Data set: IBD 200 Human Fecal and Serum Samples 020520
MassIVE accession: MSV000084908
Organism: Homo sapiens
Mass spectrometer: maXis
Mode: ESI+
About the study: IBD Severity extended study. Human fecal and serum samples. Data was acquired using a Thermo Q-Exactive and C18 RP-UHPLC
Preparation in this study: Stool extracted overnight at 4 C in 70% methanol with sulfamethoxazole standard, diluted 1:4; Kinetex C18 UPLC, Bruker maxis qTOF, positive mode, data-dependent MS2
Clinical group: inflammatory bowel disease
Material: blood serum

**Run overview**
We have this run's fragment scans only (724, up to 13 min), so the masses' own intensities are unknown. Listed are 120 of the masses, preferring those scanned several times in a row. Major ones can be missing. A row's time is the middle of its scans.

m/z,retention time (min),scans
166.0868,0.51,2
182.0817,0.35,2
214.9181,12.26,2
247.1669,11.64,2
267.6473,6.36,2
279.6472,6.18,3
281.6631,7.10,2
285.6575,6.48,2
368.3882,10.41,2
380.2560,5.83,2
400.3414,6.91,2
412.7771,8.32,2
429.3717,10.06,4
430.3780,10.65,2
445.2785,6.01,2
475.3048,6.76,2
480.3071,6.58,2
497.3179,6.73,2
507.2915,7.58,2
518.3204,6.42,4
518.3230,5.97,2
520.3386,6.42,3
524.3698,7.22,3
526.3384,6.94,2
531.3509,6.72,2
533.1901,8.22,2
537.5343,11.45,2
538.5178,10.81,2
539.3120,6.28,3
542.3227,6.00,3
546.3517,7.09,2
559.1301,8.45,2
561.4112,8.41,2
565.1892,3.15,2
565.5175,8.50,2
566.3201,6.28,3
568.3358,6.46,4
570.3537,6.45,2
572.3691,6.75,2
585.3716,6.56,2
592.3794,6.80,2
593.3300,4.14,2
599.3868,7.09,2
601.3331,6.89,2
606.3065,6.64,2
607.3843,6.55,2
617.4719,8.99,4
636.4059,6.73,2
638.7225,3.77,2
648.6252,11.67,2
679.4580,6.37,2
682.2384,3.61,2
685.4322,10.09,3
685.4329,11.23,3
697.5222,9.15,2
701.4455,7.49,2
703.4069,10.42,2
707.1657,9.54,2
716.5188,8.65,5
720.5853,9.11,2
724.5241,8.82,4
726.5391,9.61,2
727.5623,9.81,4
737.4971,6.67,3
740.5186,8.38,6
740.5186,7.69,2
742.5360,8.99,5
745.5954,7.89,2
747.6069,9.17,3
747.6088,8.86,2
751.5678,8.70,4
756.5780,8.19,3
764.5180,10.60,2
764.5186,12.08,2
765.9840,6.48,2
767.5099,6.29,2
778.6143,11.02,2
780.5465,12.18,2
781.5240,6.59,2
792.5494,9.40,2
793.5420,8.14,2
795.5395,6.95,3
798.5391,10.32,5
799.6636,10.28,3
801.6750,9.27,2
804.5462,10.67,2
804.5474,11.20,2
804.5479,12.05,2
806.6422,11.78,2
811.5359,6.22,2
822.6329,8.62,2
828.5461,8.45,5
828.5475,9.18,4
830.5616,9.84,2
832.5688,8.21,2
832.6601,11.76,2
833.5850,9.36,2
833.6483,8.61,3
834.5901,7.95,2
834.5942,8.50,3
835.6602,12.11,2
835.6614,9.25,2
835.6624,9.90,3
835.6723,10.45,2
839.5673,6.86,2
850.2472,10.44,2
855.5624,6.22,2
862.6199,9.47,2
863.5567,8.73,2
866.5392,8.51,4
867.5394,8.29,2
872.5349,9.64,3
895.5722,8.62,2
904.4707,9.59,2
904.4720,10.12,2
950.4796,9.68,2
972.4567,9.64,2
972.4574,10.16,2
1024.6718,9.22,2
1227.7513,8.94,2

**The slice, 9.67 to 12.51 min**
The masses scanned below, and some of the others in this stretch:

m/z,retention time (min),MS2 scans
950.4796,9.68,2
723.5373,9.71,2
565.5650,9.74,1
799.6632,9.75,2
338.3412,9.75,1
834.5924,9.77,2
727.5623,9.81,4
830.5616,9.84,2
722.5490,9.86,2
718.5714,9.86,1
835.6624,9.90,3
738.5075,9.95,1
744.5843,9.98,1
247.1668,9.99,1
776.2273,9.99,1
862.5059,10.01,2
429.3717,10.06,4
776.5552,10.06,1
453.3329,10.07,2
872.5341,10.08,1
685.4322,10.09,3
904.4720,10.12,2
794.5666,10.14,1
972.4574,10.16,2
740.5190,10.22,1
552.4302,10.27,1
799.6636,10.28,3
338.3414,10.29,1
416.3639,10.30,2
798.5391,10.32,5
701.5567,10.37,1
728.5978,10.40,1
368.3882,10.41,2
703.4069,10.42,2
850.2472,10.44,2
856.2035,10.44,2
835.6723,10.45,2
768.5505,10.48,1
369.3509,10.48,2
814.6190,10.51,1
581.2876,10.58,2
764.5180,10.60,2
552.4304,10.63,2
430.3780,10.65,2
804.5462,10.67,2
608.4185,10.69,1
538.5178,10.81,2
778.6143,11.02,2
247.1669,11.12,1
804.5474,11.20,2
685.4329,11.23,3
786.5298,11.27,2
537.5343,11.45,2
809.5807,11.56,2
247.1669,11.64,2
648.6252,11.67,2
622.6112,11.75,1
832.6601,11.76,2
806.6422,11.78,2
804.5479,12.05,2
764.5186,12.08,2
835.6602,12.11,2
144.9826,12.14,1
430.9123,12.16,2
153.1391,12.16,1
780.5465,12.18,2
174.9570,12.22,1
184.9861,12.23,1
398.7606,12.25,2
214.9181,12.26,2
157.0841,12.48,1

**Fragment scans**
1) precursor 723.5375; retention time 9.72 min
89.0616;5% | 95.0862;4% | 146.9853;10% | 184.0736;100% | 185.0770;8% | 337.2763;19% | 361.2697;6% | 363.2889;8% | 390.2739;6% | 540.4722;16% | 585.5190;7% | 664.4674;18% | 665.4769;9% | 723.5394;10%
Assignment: Tentative composition C39H77N2NaO6P+. This scan alone may not settle the call.

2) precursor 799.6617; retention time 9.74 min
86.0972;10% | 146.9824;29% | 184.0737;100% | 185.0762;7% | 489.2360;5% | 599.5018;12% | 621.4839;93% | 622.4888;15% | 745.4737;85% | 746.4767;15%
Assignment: Tentative composition C46H92N2O6P+. Much of the strong signal is not assigned to this ion.

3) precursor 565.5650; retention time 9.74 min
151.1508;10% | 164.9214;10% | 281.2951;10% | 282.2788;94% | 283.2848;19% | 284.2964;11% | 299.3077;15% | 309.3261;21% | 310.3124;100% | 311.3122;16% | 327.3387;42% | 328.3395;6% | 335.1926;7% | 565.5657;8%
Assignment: Likely N-[2-(hexadecanoylamino)ethyl]octadecanamide, CCCCCCCCCCCCCCCCCC(=O)NCCNC(=O)CCCCCCCCCCCCCCC or a close isomer (C36H72N2O2, [M+H]+). Estimated probability 0.74. Class: Fatty Acyls. This scan alone may not settle the call.
Peak formulas, by exact mass:
565.5657: C36H73N2O2+ precursor
327.3387: C20H43N2O+
310.3124: C20H40NO+
299.3077: C18H39N2O+
284.2964: C18H38NO+

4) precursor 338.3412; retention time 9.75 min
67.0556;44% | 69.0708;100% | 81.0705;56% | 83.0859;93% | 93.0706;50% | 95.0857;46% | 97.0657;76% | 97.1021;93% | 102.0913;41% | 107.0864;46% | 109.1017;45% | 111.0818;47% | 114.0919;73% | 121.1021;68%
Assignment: Tentative: FA 22:1 amide (C22H43NO, [M+H]+). The chain is known only by its carbons and double bonds. Belongs to fatty acid amide.
Peak formulas, by exact mass:
121.1021: C9H13+
114.0919: C6H12NO+
111.0818: C7H11O+
109.1017: C8H13+
107.0864: C8H11+
97.1021: C7H13+
97.0657: C6H9O+
95.0857: C7H11+
93.0706: C7H9+
83.0859: C6H11+
81.0705: C6H9+
69.0708: C5H9+
67.0556: C5H7+

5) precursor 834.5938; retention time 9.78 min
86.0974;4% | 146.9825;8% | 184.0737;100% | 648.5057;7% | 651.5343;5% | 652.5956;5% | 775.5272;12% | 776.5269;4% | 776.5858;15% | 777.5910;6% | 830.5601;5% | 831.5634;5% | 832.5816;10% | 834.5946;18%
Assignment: Tentative composition C48H85NO8P+. This scan alone may not settle the call. Estimated probability 0.81.
Peak formulas, by exact mass:
776.5269: C44H75NO8P+ (loss of C4H10)
652.5956: C40H78NO5+
648.5057: C35H71NO7P+
86.0974: C5H12N+

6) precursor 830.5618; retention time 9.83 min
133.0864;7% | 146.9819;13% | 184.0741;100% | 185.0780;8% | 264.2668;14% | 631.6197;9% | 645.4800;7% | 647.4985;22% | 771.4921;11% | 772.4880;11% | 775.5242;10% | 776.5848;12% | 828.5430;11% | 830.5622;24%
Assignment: The ion is C46H82NNaO8P+. Estimated probability 0.92. Class: Glycerophospholipids. This scan alone may not settle the call.
Peak formulas, by exact mass:
264.2668: C16H35NNa+

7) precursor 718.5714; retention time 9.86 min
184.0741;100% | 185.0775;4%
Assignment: Level 3: PC O-32:1 | C40H80NO7P | [M+H]+.

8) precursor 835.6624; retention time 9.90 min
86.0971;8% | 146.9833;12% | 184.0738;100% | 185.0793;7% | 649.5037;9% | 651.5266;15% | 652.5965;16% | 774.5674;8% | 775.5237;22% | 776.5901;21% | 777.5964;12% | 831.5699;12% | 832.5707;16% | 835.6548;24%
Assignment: Tentative composition C47H93N2NaO6P+. Estimated probability 0.88. Class: Sphingolipids. This scan alone may not settle the call.
Peak formulas, by exact mass:
777.5964: C43H83N2NaO6P+ (loss of C4H10)
146.9833: C2H5NaO4P+
86.0971: C5H12N+

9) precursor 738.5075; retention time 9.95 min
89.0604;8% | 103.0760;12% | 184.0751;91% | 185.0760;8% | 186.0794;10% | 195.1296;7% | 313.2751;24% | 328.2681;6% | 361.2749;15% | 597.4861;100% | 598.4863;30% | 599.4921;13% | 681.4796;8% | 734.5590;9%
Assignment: The ion is C41H73NO8P+. Estimated probability 0.99. Class: Glycerophospholipids.
Peak formulas, by exact mass:
361.2749: C23H37O3+
328.2681: C22H34NO+
313.2751: C19H37O3+
103.0760: C5H11O2+

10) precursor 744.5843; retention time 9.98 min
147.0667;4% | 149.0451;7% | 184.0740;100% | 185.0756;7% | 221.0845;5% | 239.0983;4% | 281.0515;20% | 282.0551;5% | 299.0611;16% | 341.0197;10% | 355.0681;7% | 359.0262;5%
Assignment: ether phosphatidylcholine; PC O-34:2; C42H82NO7P; [M+H]+.
Peak formulas, by exact mass:
147.0667: C6H11O4+

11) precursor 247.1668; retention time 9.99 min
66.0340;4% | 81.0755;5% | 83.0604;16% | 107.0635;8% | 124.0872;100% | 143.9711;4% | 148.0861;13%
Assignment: Tentative composition C12H19N6+. Estimated probability 0.74.
Peak formulas, by exact mass:
124.0872: C6H10N3+
83.0604: C4H7N2+
66.0340: C4H4N+

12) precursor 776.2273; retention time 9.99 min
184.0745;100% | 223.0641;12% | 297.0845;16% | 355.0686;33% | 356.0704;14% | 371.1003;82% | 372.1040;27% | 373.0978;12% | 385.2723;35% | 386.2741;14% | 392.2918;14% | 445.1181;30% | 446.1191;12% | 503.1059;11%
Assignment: Likely siloxane background ion. This scan alone may not settle the call. Estimated probability 0.93.

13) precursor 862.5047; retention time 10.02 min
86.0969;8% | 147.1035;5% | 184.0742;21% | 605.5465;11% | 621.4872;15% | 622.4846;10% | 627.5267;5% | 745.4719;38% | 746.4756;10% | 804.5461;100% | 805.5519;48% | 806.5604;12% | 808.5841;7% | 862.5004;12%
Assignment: Small ions: 147.1035 C7H15O3+, 86.0969 C5H12N+. No formula scored well. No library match.

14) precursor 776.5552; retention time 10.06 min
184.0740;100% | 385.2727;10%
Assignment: The ion is C45H79NO7P+. Estimated probability 0.97. Class: Glycerophospholipids.
Peak formulas, by exact mass:
385.2727: C18H42O6P+

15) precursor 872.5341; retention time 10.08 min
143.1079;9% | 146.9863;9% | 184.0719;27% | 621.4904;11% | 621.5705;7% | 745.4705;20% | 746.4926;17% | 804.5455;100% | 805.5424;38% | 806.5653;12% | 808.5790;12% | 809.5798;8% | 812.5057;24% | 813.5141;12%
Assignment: Tentative composition C47H80NNaO10P+. Another ion of the same compound would help confirm this.

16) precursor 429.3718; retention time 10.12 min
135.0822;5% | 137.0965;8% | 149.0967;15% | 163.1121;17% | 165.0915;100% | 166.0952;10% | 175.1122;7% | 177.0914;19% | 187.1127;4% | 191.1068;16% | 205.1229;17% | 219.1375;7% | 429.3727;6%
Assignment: The ion is C29H49O2+. Estimated probability 0.99.
Chance of each structure:
Cc1c(C)c2c(c(C)c1O)C=CC(C)(CCCC(C)CCCC(C)CCCC(C)C)O2 as [M+H]+, p=0.12
Tocopherylquinone, CC1=C(C)C(=O)C(CCC(C)(O)CCCC(C)CCCC(C)CCCC(C)C)=C(C)C1=O as [M+H-H2O]+, p=0.09
Cc1c(C)c2c(c(C)c1O)CCC(C)(CCCC(C)CCCC(C)CCCC(C)(C)O)O2 as [M+H-H2O]+, p=0.04
13-hydroxy-alpha-tocopherol, Cc1c(C)c2c(c(C)c1O)CCC(C)(CCCC(C)CCCC(C)CCCC(C)CO)O2 as [M+H-H2O]+, p=0.03
not listed, p=0.72
Peak formulas, by exact mass:
429.3727: C29H49O2+ precursor
205.1229: C13H17O2+
187.1127: C13H15O+
175.1122: C12H15O+
165.0915: C10H13O2+
149.0967: C10H13O+
137.0965: C9H13O+
135.0822: C9H11O+

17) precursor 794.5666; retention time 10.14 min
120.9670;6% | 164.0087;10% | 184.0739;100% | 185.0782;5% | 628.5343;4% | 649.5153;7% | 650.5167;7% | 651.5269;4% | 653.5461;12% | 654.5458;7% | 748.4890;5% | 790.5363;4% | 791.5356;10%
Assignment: The ion is C45H81NO8P+. Estimated probability 0.99. Class: Glycerophospholipids.
Peak formulas, by exact mass:
628.5343: C40H70NO4+

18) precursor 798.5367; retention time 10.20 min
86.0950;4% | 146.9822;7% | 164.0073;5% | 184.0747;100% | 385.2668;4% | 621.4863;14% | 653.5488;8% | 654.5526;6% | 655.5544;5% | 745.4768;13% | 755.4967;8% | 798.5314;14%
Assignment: Tentative composition C45H78NNaO7P+. Another ion of the same compound would help confirm this. Estimated probability 0.90.
Peak formulas, by exact mass:
146.9822: C2H5NaO4P+

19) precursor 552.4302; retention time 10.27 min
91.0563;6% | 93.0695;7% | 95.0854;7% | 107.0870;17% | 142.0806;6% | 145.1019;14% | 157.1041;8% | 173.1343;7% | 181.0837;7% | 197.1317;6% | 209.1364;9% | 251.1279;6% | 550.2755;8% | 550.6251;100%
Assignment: Small ions: 173.1343 C13H17+, 145.1019 C11H13+, 107.0870 C8H11+. No formula scored well. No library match.

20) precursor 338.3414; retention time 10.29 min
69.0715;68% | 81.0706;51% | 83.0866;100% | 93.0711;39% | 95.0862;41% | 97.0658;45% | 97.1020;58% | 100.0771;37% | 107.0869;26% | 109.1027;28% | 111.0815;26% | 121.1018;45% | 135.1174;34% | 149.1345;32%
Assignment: Tentative: FA 22:1 amide (C22H43NO, [M+H]+). Double-bond position and branching are not determined. Class: fatty acid amide.
Peak formulas, by exact mass:
149.1345: C11H17+
135.1174: C10H15+
121.1018: C9H13+
111.0815: C7H11O+
109.1027: C8H13+
107.0869: C8H11+
100.0771: C5H10NO+
97.1020: C7H13+
97.0658: C6H9O+
95.0862: C7H11+
93.0711: C7H9+
83.0866: C6H11+
81.0706: C6H9+
69.0715: C5H9+

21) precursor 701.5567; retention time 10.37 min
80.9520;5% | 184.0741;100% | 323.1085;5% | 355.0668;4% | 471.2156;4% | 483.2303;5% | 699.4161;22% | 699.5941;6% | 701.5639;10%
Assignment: sphingomyelin; SM 34:2;O2; C39H77N2O6P; [M+H]+. Sum composition; the individual chains are not resolved.

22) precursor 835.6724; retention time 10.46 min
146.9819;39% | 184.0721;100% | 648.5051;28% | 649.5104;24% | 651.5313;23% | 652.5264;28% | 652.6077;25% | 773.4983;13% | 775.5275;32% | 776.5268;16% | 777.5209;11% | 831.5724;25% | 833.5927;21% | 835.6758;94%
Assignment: Tentative composition C49H92N2O6P+. This scan alone may not settle the call.

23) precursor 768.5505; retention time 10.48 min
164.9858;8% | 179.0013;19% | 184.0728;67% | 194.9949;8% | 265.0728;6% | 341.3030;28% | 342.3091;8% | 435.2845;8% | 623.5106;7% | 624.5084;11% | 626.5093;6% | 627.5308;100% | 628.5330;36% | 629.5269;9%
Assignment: The ion is C43H79NO8P+.

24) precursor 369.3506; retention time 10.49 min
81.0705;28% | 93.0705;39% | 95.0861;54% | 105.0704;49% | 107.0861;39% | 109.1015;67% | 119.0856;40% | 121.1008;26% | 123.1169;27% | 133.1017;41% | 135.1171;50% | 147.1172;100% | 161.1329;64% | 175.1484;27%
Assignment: The ion is C27H45+. Estimated probability 1.00. Class: Steroids and steroid derivatives.
Peak formulas, by exact mass:
161.1329: C12H17+
147.1172: C11H15+
135.1171: C10H15+
133.1017: C10H13+
123.1169: C9H15+
119.0856: C9H11+
109.1015: C8H13+
107.0861: C8H11+
105.0704: C8H9+
95.0861: C7H11+
93.0705: C7H9+
81.0705: C6H9+

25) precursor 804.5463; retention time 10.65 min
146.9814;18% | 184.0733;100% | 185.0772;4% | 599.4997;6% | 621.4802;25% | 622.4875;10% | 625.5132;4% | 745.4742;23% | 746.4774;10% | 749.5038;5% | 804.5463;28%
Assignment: The ion is C44H80NNaO8P+. Estimated probability 0.98. Class: Glycerophospholipids.

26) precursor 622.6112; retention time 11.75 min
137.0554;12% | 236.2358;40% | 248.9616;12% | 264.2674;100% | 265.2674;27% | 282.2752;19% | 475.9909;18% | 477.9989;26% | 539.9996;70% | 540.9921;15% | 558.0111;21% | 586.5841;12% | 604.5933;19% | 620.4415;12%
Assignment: Tentative composition C40H80NO3+.

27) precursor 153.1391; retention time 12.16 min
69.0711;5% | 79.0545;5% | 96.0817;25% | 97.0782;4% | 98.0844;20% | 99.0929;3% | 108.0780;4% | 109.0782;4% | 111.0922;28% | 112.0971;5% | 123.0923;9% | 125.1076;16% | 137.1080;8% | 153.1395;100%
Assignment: Formula C9H16N2, ion [M+H]+. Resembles 1,8-Diazabicyclo[5.4.0]undec-7-ene (C1CCC2=NCCCN2CC1) but not peak for peak; possibly an isomer. Belongs to Organoheterocyclic compounds / Azepanes.
Peak formulas, by exact mass:
153.1395: C9H17N2+ precursor
137.1080: C8H13N2+ (loss of CH4)
125.1076: C7H13N2+ (loss of C2H4)
123.0923: C7H11N2+ (loss of C2H6)
111.0922: C6H11N2+ (loss of C3H6)
96.0817: C6H10N+ (loss of C3H7N)
79.0545: C6H7+ (loss of C3H10N2)
69.0711: C5H9+ (loss of C4H8N2)

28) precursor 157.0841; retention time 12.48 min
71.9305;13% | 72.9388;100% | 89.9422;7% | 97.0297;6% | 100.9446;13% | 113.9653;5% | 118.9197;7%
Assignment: Likely inorganic or metal-containing ion. Estimated probability 0.80.

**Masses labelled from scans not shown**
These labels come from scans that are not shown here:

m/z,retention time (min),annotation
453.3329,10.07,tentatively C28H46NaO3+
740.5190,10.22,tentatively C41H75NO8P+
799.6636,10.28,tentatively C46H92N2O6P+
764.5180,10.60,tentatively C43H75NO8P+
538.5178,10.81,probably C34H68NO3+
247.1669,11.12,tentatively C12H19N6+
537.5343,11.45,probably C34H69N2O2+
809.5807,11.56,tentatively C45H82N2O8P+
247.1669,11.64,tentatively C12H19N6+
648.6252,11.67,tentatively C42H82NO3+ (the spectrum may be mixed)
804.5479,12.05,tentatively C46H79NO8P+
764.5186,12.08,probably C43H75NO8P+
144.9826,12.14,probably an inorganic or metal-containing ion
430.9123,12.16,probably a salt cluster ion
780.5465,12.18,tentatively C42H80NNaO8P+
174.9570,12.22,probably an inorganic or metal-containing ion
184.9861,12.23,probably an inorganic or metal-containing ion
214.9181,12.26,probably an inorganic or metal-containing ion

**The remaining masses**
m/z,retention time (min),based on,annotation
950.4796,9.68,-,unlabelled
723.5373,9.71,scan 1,tentatively C39H77N2NaO6P+
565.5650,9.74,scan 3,"likely N-[2-(hexadecanoylamino)ethyl]octadecanamide or an isomer, C36H72N2O2 [M+H]+, usually a lab contaminant"
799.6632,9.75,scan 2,tentatively C46H92N2O6P+ (the spectrum may be mixed)
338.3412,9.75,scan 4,"tentatively FA 22:1 amide or an isomer, C22H43NO [M+H]+, usually a lab contaminant"
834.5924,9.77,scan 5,tentatively C48H85NO8P+
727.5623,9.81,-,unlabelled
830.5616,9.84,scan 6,probably C46H82NNaO8P+
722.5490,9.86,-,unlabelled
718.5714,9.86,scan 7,"PC O-32:1, C40H80NO7P [M+H]+"
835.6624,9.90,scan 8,tentatively C47H93N2NaO6P+
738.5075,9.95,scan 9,C41H73NO8P+
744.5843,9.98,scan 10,"PC O-34:2, C42H82NO7P [M+H]+"
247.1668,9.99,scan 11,tentatively C12H19N6+
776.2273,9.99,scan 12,probably a siloxane background ion
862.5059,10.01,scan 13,unlabelled
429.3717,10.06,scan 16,C29H49O2+
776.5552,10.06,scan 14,C45H79NO7P+
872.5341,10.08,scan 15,tentatively C47H80NNaO10P+
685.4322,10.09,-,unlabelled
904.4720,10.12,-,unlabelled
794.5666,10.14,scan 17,C45H81NO8P+
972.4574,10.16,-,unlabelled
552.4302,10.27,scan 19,unlabelled
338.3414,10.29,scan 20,"tentatively FA 22:1 amide or an isomer, C22H43NO [M+H]+, usually a lab contaminant"
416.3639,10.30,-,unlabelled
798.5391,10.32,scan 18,tentatively C45H78NNaO7P+
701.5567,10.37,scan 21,"SM 34:2;O2, C39H77N2O6P [M+H]+"
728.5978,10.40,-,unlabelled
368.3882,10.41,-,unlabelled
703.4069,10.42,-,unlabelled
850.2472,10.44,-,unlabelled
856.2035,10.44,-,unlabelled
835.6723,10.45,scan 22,tentatively C49H92N2O6P+
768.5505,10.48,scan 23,probably C43H79NO8P+
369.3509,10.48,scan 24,C27H45+
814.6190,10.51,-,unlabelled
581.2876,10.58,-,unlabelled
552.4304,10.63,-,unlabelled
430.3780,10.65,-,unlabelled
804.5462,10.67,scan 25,C44H80NNaO8P+
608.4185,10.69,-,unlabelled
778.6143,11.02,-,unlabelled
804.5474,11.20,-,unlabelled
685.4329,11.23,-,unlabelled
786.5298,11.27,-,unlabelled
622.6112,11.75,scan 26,tentatively C40H80NO3+
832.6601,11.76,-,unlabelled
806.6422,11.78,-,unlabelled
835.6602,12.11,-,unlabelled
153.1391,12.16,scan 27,"tentatively 1,8-Diazabicyclo[5.4.0]undec-7-ene or an isomer, C9H16N2 [M+H]+, usually a lab contaminant"
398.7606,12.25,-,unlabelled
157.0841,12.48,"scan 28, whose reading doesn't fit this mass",unlabelled